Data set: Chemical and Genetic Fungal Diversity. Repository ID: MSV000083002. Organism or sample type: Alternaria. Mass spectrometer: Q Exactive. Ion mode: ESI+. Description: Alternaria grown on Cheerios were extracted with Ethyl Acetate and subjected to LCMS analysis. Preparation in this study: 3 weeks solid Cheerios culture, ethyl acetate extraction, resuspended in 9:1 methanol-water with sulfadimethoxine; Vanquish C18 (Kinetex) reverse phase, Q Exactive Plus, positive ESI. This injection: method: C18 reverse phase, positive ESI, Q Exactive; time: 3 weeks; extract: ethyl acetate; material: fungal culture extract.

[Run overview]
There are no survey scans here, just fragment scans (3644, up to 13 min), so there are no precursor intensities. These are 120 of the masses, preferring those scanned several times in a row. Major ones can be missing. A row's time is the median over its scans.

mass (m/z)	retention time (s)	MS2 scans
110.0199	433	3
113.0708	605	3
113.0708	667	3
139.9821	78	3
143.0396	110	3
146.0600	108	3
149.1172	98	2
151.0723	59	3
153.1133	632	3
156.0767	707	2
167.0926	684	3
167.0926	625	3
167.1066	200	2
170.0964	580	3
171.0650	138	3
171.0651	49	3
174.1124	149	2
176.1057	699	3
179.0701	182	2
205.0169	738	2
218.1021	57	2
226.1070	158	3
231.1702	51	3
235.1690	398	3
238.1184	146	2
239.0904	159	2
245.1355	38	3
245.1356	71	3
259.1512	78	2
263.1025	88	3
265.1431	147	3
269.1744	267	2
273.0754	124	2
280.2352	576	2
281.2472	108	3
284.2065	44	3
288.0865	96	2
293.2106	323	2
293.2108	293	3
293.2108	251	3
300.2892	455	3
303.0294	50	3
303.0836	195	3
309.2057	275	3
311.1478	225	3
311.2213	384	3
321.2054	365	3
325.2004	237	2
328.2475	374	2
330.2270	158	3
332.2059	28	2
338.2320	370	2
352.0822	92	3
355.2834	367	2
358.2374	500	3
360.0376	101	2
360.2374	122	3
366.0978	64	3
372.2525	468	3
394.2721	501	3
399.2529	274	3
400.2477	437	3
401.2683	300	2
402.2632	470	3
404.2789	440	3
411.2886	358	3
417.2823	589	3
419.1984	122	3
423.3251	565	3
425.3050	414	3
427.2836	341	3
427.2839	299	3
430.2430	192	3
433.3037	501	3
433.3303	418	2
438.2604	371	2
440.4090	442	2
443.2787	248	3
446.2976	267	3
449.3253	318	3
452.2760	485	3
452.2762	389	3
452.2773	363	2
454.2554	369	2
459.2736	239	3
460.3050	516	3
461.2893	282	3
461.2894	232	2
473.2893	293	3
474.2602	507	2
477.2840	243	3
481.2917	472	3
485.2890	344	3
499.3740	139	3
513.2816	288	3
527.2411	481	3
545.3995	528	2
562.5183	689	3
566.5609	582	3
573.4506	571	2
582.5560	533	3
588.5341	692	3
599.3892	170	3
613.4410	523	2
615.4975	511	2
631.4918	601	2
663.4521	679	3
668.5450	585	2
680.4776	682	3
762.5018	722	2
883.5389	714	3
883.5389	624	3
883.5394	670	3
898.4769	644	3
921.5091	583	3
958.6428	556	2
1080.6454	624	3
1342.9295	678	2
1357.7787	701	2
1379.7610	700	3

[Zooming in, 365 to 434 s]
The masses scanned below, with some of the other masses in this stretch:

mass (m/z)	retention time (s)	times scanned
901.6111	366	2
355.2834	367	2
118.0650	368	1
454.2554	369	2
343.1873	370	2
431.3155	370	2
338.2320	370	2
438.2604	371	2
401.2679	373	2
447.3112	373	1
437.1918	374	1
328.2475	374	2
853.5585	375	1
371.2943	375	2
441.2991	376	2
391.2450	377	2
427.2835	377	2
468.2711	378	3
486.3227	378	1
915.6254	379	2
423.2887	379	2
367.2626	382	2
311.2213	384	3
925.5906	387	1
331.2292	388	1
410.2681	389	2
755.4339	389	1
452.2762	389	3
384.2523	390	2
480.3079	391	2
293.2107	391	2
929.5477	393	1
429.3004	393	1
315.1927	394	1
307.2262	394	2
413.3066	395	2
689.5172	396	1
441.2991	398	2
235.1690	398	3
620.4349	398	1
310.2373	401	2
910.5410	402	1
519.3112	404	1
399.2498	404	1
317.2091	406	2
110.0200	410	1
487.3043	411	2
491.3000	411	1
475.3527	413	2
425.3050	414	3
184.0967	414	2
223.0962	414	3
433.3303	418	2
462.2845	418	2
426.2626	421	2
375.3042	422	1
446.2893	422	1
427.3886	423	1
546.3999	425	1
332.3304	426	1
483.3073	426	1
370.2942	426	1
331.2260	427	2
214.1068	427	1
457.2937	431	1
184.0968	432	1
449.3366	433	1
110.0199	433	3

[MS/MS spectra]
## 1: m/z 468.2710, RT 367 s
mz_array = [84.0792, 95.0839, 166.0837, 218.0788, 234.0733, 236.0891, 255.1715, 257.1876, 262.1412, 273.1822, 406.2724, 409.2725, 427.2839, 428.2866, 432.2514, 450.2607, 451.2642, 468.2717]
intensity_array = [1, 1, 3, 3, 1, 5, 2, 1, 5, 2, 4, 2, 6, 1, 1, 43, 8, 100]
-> Likely formula C26H39NO5 ([M+Na]+, ion C26H39NNaO5+). (p = 0.83).
Annotated peaks: 468.2717 C26H39NNaO5+ (precursor); 450.2607 C26H37NNaO4+ loss of H2O; 406.2724 C25H37NNaO2+ loss of CH2O3; 273.1822 C16H26NaO2+; 262.1412 C13H21NNaO3+; 255.1715 C16H24NaO+; 236.0891 C10H15NNaO4+; 218.0788 C10H13NNaO3+; 166.0837 C7H13NNaO2+

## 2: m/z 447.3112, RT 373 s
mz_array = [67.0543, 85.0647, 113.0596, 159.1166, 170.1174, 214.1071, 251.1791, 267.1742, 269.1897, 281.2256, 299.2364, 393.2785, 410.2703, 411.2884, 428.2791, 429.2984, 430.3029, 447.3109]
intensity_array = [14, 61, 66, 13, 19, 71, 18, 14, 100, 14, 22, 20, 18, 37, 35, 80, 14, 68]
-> Ion formula probably C27H43O5+. (p = 0.77).
Annotated peaks: 447.3109 C27H43O5+ (precursor); 429.2984 C27H41O4+ loss of H2O; 411.2884 C27H39O3+ loss of 2 H2O; 393.2785 C27H37O2+ loss of 3 H2O; 299.2364 C21H31O+; 281.2256 C21H29+; 269.1897 C19H25O+; 159.1166 C12H15+; 113.0596 C6H9O2+; 85.0647 C5H9O+; 67.0543 C5H7+

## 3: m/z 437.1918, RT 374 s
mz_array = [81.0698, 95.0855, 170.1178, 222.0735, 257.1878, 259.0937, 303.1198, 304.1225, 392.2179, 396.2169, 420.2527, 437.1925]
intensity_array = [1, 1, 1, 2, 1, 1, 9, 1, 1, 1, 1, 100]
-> Likely formula C24H30O6 ([M+Na]+, ion C24H30NaO6+). This scan alone may not settle the call. (p = 0.91).
Annotated peaks: 437.1925 C24H30NaO6+ (precursor); 303.1198 C15H20NaO5+; 259.0937 C13H16NaO4+; 257.1878 C16H26NaO+; 95.0855 C7H11+; 81.0698 C6H9+
Candidates for C24H30O6 [M+Na]+, with the chance of each: Dimethyldibenzylidene sorbitol, Cc1ccc(C2OC3COC(c4ccc(C)c(C)c4)OC3C(C(O)CO)O2)cc1C 21%; CCc1ccc(C2OC3COC(c4ccc(CC)cc4)OC3C(C(O)CO)O2)cc1 5%; Cc1ccc(C2OC3COC(c4ccc(C)cc4C)OC3C(C(O)CO)O2)c(C)c1 4%; Cc1ccc(C2OCC(C3OC(c4ccc(C)c(C)c4)OC3C(O)CO)O2)cc1C 4%; something else 66%

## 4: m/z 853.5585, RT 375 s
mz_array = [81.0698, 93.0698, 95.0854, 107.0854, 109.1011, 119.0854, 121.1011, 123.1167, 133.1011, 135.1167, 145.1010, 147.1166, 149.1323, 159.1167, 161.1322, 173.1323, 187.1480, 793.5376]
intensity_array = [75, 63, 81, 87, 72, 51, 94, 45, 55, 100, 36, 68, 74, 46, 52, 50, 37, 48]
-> Ion formula probably C54H77O8+. Another ion of the same compound would help confirm this. (p = 0.67).
Annotated peaks: 793.5376 C52H73O6+ loss of C2H4O2; 187.1480 C14H19+; 173.1323 C13H17+; 161.1322 C12H17+; 159.1167 C12H15+; 149.1323 C11H17+; 147.1166 C11H15+; 145.1010 C11H13+; 135.1167 C10H15+; 133.1011 C10H13+; 123.1167 C9H15+; 119.0854 C9H11+; 109.1011 C8H13+; 107.0854 C8H11+; 95.0854 C7H11+; 93.0698 C7H9+; 81.0698 C6H9+

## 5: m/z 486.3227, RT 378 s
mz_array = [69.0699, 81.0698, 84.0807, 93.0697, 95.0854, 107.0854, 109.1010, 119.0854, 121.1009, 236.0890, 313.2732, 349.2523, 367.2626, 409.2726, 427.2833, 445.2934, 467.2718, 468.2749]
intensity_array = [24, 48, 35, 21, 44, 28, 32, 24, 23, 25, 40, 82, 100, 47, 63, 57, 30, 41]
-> Ion formula probably C29H44NO5+. (p = 0.77).
Annotated peaks: 445.2934 C27H41O5+ loss of C2H3N; 427.2833 C27H39O4+ loss of C2H5NO; 409.2726 C27H37O3+ loss of C2H7NO2; 367.2626 C25H35O2+; 349.2523 C25H33O+; 313.2732 C19H37O3+; 119.0854 C9H11+; 109.1010 C8H13+; 107.0854 C8H11+; 95.0854 C7H11+; 93.0697 C7H9+; 81.0698 C6H9+; 69.0699 C5H9+

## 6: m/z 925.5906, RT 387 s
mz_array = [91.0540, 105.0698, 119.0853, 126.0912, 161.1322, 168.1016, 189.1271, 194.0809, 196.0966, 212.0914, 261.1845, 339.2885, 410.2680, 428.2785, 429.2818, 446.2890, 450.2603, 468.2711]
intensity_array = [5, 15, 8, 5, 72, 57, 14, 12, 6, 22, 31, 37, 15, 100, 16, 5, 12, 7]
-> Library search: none. Formula: undetermined. Fragments with one fitting formula: 161.1322 C12H17+, 119.0853 C9H11+, 105.0698 C8H9+, 91.0540 C7H7+.

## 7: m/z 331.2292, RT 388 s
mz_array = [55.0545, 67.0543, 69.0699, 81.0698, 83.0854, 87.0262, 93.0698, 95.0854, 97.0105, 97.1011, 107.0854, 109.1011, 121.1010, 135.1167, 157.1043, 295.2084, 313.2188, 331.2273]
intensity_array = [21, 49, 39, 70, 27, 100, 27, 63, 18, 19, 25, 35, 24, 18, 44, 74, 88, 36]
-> Likely formula C18H34O3S ([M+H]+, ion C18H35O3S+). (p = 0.76).
Annotated peaks: 331.2273 C18H35O3S+ (precursor); 313.2188 C18H33O2S+ loss of H2O; 295.2084 C18H31OS+ loss of 2 H2O; 157.1043 C9H17S+; 135.1167 C10H15+; 109.1011 C8H13+; 107.0854 C8H11+; 97.1011 C7H13+; 97.0105 C5H5S+; 95.0854 C7H11+; 93.0698 C7H9+; 87.0262 C4H7S+; 83.0854 C6H11+; 81.0698 C6H9+; 69.0699 C5H9+; 67.0543 C5H7+; 55.0545 C4H7+
Candidates for C18H34O3S [M+H]+, with the chance of each: O=C(O)CCCCCCCC1CCC(CCCCCCO)S1 (in silico) 7%; 8-[3-[(2R)-2-hydroxyoctyl]thiiran-2-yl]octanoic acid, CCCCCCC(O)CC1SC1CCCCCCCC(=O)O 4%; something else 89%

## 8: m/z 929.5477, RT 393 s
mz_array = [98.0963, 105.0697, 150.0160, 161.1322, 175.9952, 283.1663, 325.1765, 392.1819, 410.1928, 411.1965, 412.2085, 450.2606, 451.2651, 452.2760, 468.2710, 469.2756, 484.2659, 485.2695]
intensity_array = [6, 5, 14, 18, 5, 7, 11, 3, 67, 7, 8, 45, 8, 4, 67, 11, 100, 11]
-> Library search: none. Formula: undetermined. Fragments with one fitting formula: 161.1322 C12H17+, 105.0697 C8H9+, 98.0963 C6H12N+.

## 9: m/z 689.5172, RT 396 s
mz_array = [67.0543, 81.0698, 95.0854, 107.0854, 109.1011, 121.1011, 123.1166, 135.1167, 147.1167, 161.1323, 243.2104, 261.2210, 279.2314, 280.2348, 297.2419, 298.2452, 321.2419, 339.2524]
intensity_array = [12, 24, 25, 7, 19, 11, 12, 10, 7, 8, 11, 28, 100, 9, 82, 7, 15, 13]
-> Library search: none. Formula candidates: C38H73O10+ 0.40. Fragments with one fitting formula: 161.1323 C12H17+, 147.1167 C11H15+, 135.1167 C10H15+, 123.1166 C9H15+, 109.1011 C8H13+, 107.0854 C8H11+, 95.0854 C7H11+, 81.0698 C6H9+, 67.0543 C5H7+.

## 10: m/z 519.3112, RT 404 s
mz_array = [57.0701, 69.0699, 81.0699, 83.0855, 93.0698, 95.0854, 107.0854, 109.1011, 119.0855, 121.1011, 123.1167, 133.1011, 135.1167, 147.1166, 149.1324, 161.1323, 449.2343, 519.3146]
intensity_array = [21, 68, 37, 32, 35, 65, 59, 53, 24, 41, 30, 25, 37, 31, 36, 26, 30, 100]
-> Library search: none. Formula candidates: C33H43O5+ 0.55; C34H39N4O+ 0.13; C21H47N2O12+ 0.11. Assuming C33H43O5+: assigned ions: 161.1323 C12H17+, 149.1324 C11H17+, 147.1166 C11H15+, 135.1167 C10H15+, 133.1011 C10H13+, 123.1167 C9H15+, 119.0855 C9H11+, 109.1011 C8H13+, 107.0854 C8H11+, 95.0854 C7H11+, 93.0698 C7H9+, 83.0855 C6H11+, 81.0699 C6H9+, 69.0699 C5H9+, 57.0701 C4H9+.

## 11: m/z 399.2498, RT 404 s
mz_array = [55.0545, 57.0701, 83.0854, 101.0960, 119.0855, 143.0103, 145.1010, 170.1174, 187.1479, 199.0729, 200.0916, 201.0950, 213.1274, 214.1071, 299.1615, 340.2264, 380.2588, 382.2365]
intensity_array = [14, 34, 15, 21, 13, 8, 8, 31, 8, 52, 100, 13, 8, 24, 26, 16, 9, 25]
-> Ion formula probably C18H40O7P+. Some main peaks are unassigned, so the spectrum may be mixed.

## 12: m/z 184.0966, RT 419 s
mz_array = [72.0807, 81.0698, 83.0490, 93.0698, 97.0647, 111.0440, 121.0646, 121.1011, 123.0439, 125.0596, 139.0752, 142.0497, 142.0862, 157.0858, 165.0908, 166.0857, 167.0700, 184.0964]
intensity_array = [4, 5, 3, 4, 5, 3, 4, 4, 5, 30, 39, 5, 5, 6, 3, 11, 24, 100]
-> Likely formula C9H13NO3 ([M+H]+, ion C9H14NO3+). (p = 0.90).
Annotated peaks: 184.0964 C9H14NO3+ (precursor); 167.0700 C9H11O3+ loss of NH3; 166.0857 C9H12NO2+ loss of H2O; 157.0858 C8H13O3+ loss of HCN; 142.0862 C7H12NO2+ loss of C2H2O; 142.0497 C6H8NO3+ loss of C3H6; 139.0752 C8H11O2+ loss of CH3NO; 125.0596 C7H9O2+ loss of C2H5NO; 123.0439 C7H7O2+ loss of C2H7NO; 121.0646 C8H9O+ loss of CH5NO2; 111.0440 C6H7O2+ loss of C3H7NO; 97.0647 C6H9O+ loss of C3H5NO2; 93.0698 C7H9+ loss of C2H5NO3; 83.0490 C5H7O+; 81.0698 C6H9+; 72.0807 C4H10N+
Candidates for C9H13NO3 [M+H]+, with the chance of each: 3-Aipta, CC(=O)C1=C(O)C(C(C)C)NC1=O 15%; something else 85%

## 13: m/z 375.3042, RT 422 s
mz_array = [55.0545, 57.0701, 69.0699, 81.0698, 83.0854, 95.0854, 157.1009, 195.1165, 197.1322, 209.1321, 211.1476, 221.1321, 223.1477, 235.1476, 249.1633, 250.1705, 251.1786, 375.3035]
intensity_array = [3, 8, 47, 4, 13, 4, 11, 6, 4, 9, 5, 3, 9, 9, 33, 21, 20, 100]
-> The ion is C28H39+. (p = 1.00).
Annotated peaks: 375.3035 C28H39+ (precursor); 251.1786 C19H23+; 250.1705 C19H22+•; 249.1633 C19H21+; 235.1476 C18H19+; 223.1477 C17H19+; 221.1321 C17H17+; 211.1476 C16H19+; 209.1321 C16H17+; 197.1322 C15H17+; 195.1165 C15H15+; 157.1009 C12H13+; 95.0854 C7H11+; 83.0854 C6H11+; 81.0698 C6H9+; 69.0699 C5H9+; 57.0701 C4H9+; 55.0545 C4H7+

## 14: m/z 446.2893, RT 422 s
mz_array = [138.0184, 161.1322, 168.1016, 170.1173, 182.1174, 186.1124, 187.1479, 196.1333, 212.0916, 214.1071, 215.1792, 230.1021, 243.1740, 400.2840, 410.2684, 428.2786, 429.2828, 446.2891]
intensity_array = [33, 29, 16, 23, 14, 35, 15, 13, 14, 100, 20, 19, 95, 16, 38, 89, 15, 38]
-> Likely formula C26H39NO5 ([M+H]+, ion C26H40NO5+). (p = 0.96).
Annotated peaks: 446.2891 C26H40NO5+ (precursor); 428.2786 C26H38NO4+ loss of H2O; 410.2684 C26H36NO3+ loss of 2 H2O; 400.2840 C25H38NO3+ loss of CH2O2; 243.1740 C17H23O+; 230.1021 C10H16NO5+; 215.1792 C16H23+; 214.1071 C10H16NO4+; 212.0916 C10H14NO4+; 196.1333 C11H18NO2+; 187.1479 C14H19+; 186.1124 C9H16NO3+; 182.1174 C10H16NO2+; 170.1173 C9H16NO2+; 168.1016 C9H14NO2+; 161.1322 C12H17+; 138.0184 C6H4NO3+

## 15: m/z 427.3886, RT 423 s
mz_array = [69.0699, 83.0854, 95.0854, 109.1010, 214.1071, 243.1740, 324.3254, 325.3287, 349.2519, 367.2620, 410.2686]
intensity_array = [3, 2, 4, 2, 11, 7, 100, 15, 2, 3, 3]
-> Likely formula C25H50N2O3 ([M+H]+, ion C25H51N2O3+). (p = 0.76). Likely class: Carboxylic acids and derivatives.
Annotated peaks: 324.3254 C21H42NO+
Candidates for C25H50N2O3 [M+H]+, with the chance of each: carboxymethyl-dimethyl-[3-(octadecanoylamino)propyl]azanium, CCCCCCCCCCCCCCCCCC(=O)NCCC[N+](C)(C)CC(=O)[O-] 48%; something else 52%

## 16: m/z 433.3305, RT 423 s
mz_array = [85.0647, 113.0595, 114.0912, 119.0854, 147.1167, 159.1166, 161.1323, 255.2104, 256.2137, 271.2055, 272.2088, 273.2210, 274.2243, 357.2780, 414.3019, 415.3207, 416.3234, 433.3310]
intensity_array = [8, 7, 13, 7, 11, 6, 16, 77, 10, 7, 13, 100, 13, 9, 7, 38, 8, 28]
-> The ion is C27H45O4+. (p = 1.00).
Annotated peaks: 433.3310 C27H45O4+ (precursor); 415.3207 C27H43O3+ loss of H2O; 357.2780 C24H37O2+ loss of C3H8O2; 273.2210 C19H29O+; 271.2055 C19H27O+; 255.2104 C19H27+; 161.1323 C12H17+; 159.1166 C12H15+; 147.1167 C11H15+; 119.0854 C9H11+; 113.0595 C6H9O2+; 85.0647 C5H9O+

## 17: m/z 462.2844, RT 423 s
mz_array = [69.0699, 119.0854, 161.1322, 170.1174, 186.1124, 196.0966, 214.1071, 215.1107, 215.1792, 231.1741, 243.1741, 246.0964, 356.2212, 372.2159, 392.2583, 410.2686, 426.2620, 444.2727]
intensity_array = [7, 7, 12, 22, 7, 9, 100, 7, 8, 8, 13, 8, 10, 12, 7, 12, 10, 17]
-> Likely formula C26H39NO6 ([M+H]+, ion C26H40NO6+). (p = 0.88).
Annotated peaks: 444.2727 C26H38NO5+ loss of H2O; 426.2620 C26H36NO4+ loss of 2 H2O; 372.2159 C22H30NO4+ loss of C4H10O2; 356.2212 C22H30NO3+; 246.0964 C10H16NO6+; 243.1741 C17H23O+; 231.1741 C16H23O+; 215.1792 C16H23+; 214.1071 C10H16NO4+; 196.0966 C10H14NO3+; 186.1124 C9H16NO3+; 170.1174 C9H16NO2+; 161.1322 C12H17+; 119.0854 C9H11+; 69.0699 C5H9+

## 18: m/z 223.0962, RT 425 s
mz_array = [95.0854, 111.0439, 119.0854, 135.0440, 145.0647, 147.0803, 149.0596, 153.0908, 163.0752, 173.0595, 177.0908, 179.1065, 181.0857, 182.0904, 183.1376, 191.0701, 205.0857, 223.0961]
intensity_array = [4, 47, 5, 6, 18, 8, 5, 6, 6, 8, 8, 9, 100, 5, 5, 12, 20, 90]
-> The ion is C12H15O4+. (p = 1.00).
Annotated peaks: 223.0961 C12H15O4+ (precursor); 205.0857 C12H13O3+ loss of H2O; 191.0701 C11H11O3+ loss of CH4O; 181.0857 C10H13O3+ loss of C2H2O; 179.1065 C11H15O2+ loss of CO2; 177.0908 C11H13O2+ loss of CH2O2; 173.0595 C11H9O2+; 163.0752 C10H11O2+ loss of C2H4O2; 153.0908 C9H13O2+ loss of C3H2O2; 149.0596 C9H9O2+ loss of C3H6O2; 147.0803 C10H11O+ loss of C2H4O3; 145.0647 C10H9O+ loss of C2H6O3; 135.0440 C8H7O2+ loss of C4H8O2; 119.0854 C9H11+; 111.0439 C6H7O2+; 95.0854 C7H11+

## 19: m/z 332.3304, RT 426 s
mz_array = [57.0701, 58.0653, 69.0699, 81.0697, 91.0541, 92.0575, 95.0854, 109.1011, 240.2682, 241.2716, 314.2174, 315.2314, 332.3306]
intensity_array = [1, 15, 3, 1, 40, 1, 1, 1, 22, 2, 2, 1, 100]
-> Benzyl-dimethyl-tetradecylammonium, CCCCCCCCCCCCCC[N+](C)(C)Cc1ccccc1 or a close isomer (C23H42N, [M]+). (p = 0.95). Likely class: Benzene and substituted derivatives.
Annotated peaks: 332.3306 C23H42N+ (precursor); 240.2682 C16H34N+ loss of C7H8; 91.0541 C7H7+; 69.0699 C5H9+; 58.0653 C3H8N+

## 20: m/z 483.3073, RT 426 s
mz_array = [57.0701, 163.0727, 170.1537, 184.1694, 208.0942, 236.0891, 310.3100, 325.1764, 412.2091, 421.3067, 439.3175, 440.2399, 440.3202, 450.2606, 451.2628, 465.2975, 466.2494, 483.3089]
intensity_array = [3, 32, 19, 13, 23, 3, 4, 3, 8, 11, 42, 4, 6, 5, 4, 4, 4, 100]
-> Likely formula C28H44O5 ([M+Na]+, ion C28H44NaO5+). (p = 0.91).
Annotated peaks: 483.3089 C28H44NaO5+ (precursor); 465.2975 C28H42NaO4+ loss of H2O; 439.3175 C27H44NaO3+ loss of CO2; 421.3067 C27H42NaO2+ loss of CH2O3; 325.1764 C19H26NaO3+; 163.0727 C8H12NaO2+; 57.0701 C4H9+

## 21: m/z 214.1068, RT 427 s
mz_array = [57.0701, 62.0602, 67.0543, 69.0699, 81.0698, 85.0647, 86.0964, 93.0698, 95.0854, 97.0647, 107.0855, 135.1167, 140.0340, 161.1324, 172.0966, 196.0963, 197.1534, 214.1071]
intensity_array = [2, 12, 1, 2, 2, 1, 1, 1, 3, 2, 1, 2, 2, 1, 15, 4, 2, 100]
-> The ion is C10H16NO4+. (p = 1.00).
Annotated peaks: 214.1071 C10H16NO4+ (precursor); 196.0963 C10H14NO3+ loss of H2O; 172.0966 C8H14NO3+ loss of C2H2O; 140.0340 C6H6NO3+ loss of C4H10O; 107.0855 C8H11+; 97.0647 C6H9O+; 95.0854 C7H11+; 93.0698 C7H9+; 86.0964 C5H12N+; 85.0647 C5H9O+; 81.0698 C6H9+; 69.0699 C5H9+; 67.0543 C5H7+; 62.0602 C2H8NO+; 57.0701 C4H9+

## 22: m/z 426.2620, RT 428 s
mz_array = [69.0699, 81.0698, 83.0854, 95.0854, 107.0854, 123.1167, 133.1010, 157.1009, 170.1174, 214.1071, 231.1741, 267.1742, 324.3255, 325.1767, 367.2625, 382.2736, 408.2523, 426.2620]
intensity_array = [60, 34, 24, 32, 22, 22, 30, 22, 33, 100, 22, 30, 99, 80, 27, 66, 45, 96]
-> The ion is C26H36NO4+. (p = 0.98).
Annotated peaks: 426.2620 C26H36NO4+ (precursor); 408.2523 C26H34NO3+ loss of H2O; 382.2736 C25H36NO2+ loss of CO2; 367.2625 C25H35O2+ loss of CHNO2; 267.1742 C19H23O+; 231.1741 C16H23O+; 214.1071 C10H16NO4+; 170.1174 C9H16NO2+; 157.1009 C12H13+; 133.1010 C10H13+; 123.1167 C9H15+; 107.0854 C8H11+; 95.0854 C7H11+; 83.0854 C6H11+; 81.0698 C6H9+; 69.0699 C5H9+

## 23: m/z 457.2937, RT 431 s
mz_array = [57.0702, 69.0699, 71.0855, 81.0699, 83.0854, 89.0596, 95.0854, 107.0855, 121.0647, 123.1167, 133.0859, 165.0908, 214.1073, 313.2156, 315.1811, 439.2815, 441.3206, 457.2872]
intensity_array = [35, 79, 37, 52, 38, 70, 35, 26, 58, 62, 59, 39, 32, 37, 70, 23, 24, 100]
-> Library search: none. Formula: undetermined. Fragments with one fitting formula: 133.0859 C6H13O3+, 123.1167 C9H15+, 121.0647 C8H9O+, 107.0855 C8H11+, 95.0854 C7H11+, 89.0596 C4H9O2+, 83.0854 C6H11+, 81.0699 C6H9+, 71.0855 C5H11+, 69.0699 C5H9+, 57.0702 C4H9+. Often a marker: 133.0859 (polyethylene glycol unit), 89.0596 (polyethylene glycol unit); isomers are possible.

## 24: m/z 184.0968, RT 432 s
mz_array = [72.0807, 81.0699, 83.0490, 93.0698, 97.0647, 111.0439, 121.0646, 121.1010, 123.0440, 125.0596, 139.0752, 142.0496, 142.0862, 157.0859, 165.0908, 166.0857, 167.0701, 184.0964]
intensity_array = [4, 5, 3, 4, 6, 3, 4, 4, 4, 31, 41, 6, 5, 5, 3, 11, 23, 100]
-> Likely formula C9H13NO3 ([M+H]+, ion C9H14NO3+). (p = 0.93).
Annotated peaks: 184.0964 C9H14NO3+ (precursor); 167.0701 C9H11O3+ loss of NH3; 166.0857 C9H12NO2+ loss of H2O; 157.0859 C8H13O3+ loss of HCN; 142.0862 C7H12NO2+ loss of C2H2O; 142.0496 C6H8NO3+ loss of C3H6; 139.0752 C8H11O2+ loss of CH3NO; 125.0596 C7H9O2+ loss of C2H5NO; 123.0440 C7H7O2+ loss of C2H7NO; 121.0646 C8H9O+ loss of CH5NO2; 111.0439 C6H7O2+ loss of C3H7NO; 97.0647 C6H9O+ loss of C3H5NO2; 93.0698 C7H9+ loss of C2H5NO3; 83.0490 C5H7O+; 81.0699 C6H9+; 72.0807 C4H10N+
Candidates for C9H13NO3 [M+H]+, with the chance of each: 3-Aipta, CC(=O)C1=C(O)C(C(C)C)NC1=O 20%; something else 80%

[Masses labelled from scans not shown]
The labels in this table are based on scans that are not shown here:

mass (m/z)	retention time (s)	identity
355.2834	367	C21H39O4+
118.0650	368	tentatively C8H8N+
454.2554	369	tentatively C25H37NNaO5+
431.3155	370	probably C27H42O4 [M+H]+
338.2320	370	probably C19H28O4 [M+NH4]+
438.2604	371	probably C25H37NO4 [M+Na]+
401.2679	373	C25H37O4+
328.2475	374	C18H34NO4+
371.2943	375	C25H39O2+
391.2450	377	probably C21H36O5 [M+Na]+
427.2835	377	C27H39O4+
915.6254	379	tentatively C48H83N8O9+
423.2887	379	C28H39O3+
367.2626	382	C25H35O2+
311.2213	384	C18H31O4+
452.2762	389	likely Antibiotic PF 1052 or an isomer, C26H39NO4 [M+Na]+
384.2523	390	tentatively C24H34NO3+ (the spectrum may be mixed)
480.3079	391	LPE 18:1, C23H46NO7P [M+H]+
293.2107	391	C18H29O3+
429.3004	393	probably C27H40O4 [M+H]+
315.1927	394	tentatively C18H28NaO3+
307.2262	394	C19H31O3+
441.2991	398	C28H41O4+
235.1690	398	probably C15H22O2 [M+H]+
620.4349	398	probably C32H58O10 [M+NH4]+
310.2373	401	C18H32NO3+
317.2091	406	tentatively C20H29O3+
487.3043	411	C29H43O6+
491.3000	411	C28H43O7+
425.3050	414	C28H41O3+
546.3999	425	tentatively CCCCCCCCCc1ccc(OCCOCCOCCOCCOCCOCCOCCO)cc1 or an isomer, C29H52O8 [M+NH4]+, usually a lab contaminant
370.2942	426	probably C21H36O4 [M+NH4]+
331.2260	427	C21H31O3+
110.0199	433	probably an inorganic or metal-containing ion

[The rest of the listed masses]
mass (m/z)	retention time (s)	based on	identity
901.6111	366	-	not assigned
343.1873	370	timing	probably [M+Na]+ of the molecule that gives 338.2320 (C19H28O4)
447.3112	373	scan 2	tentatively C27H43O5+
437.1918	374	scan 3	probably C24H30O6 [M+Na]+
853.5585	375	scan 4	tentatively C54H77O8+
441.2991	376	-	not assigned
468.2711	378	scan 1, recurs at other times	probably C26H39NO5 [M+Na]+ (perhaps background, or a peak's tail)
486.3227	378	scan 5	tentatively C29H44NO5+
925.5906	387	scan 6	not assigned
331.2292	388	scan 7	probably C18H34O3S [M+H]+
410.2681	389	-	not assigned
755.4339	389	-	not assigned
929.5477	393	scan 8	not assigned
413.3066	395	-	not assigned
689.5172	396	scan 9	not assigned
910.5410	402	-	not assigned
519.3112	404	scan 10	not assigned
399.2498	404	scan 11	tentatively C18H40O7P+ (the spectrum may be mixed)
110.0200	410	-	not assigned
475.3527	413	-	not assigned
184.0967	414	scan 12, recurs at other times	probably C9H13NO3 [M+H]+ (perhaps background, or a peak's tail)
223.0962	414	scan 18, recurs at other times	C12H15O4+ (perhaps background, or a peak's tail)
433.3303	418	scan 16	C27H45O4+
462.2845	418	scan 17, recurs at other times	probably C26H39NO6 [M+H]+ (perhaps background, or a peak's tail)
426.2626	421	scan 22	C26H36NO4+
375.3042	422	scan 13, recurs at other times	C28H39+ (perhaps background, or a peak's tail)
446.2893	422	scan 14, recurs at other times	probably C26H39NO5 [M+H]+ (perhaps background, or a peak's tail)
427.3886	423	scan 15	probably C25H50N2O3 [M+H]+
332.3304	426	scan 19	Benzyl-dimethyl-tetradecylammonium or an isomer, C23H42N [M]+, usually a lab contaminant
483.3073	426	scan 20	probably C28H44O5 [M+Na]+
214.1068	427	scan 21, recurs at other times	C10H16NO4+ (perhaps background, or a peak's tail)
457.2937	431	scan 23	not assigned
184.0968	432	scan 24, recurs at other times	probably C9H13NO3 [M+H]+ (perhaps background, or a peak's tail)
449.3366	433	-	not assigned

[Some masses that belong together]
- At 370 s, 2 masses probably come from one molecule, C19H28O4: 338.2320 [M+NH4]+ and 343.1873 [M+Na]+.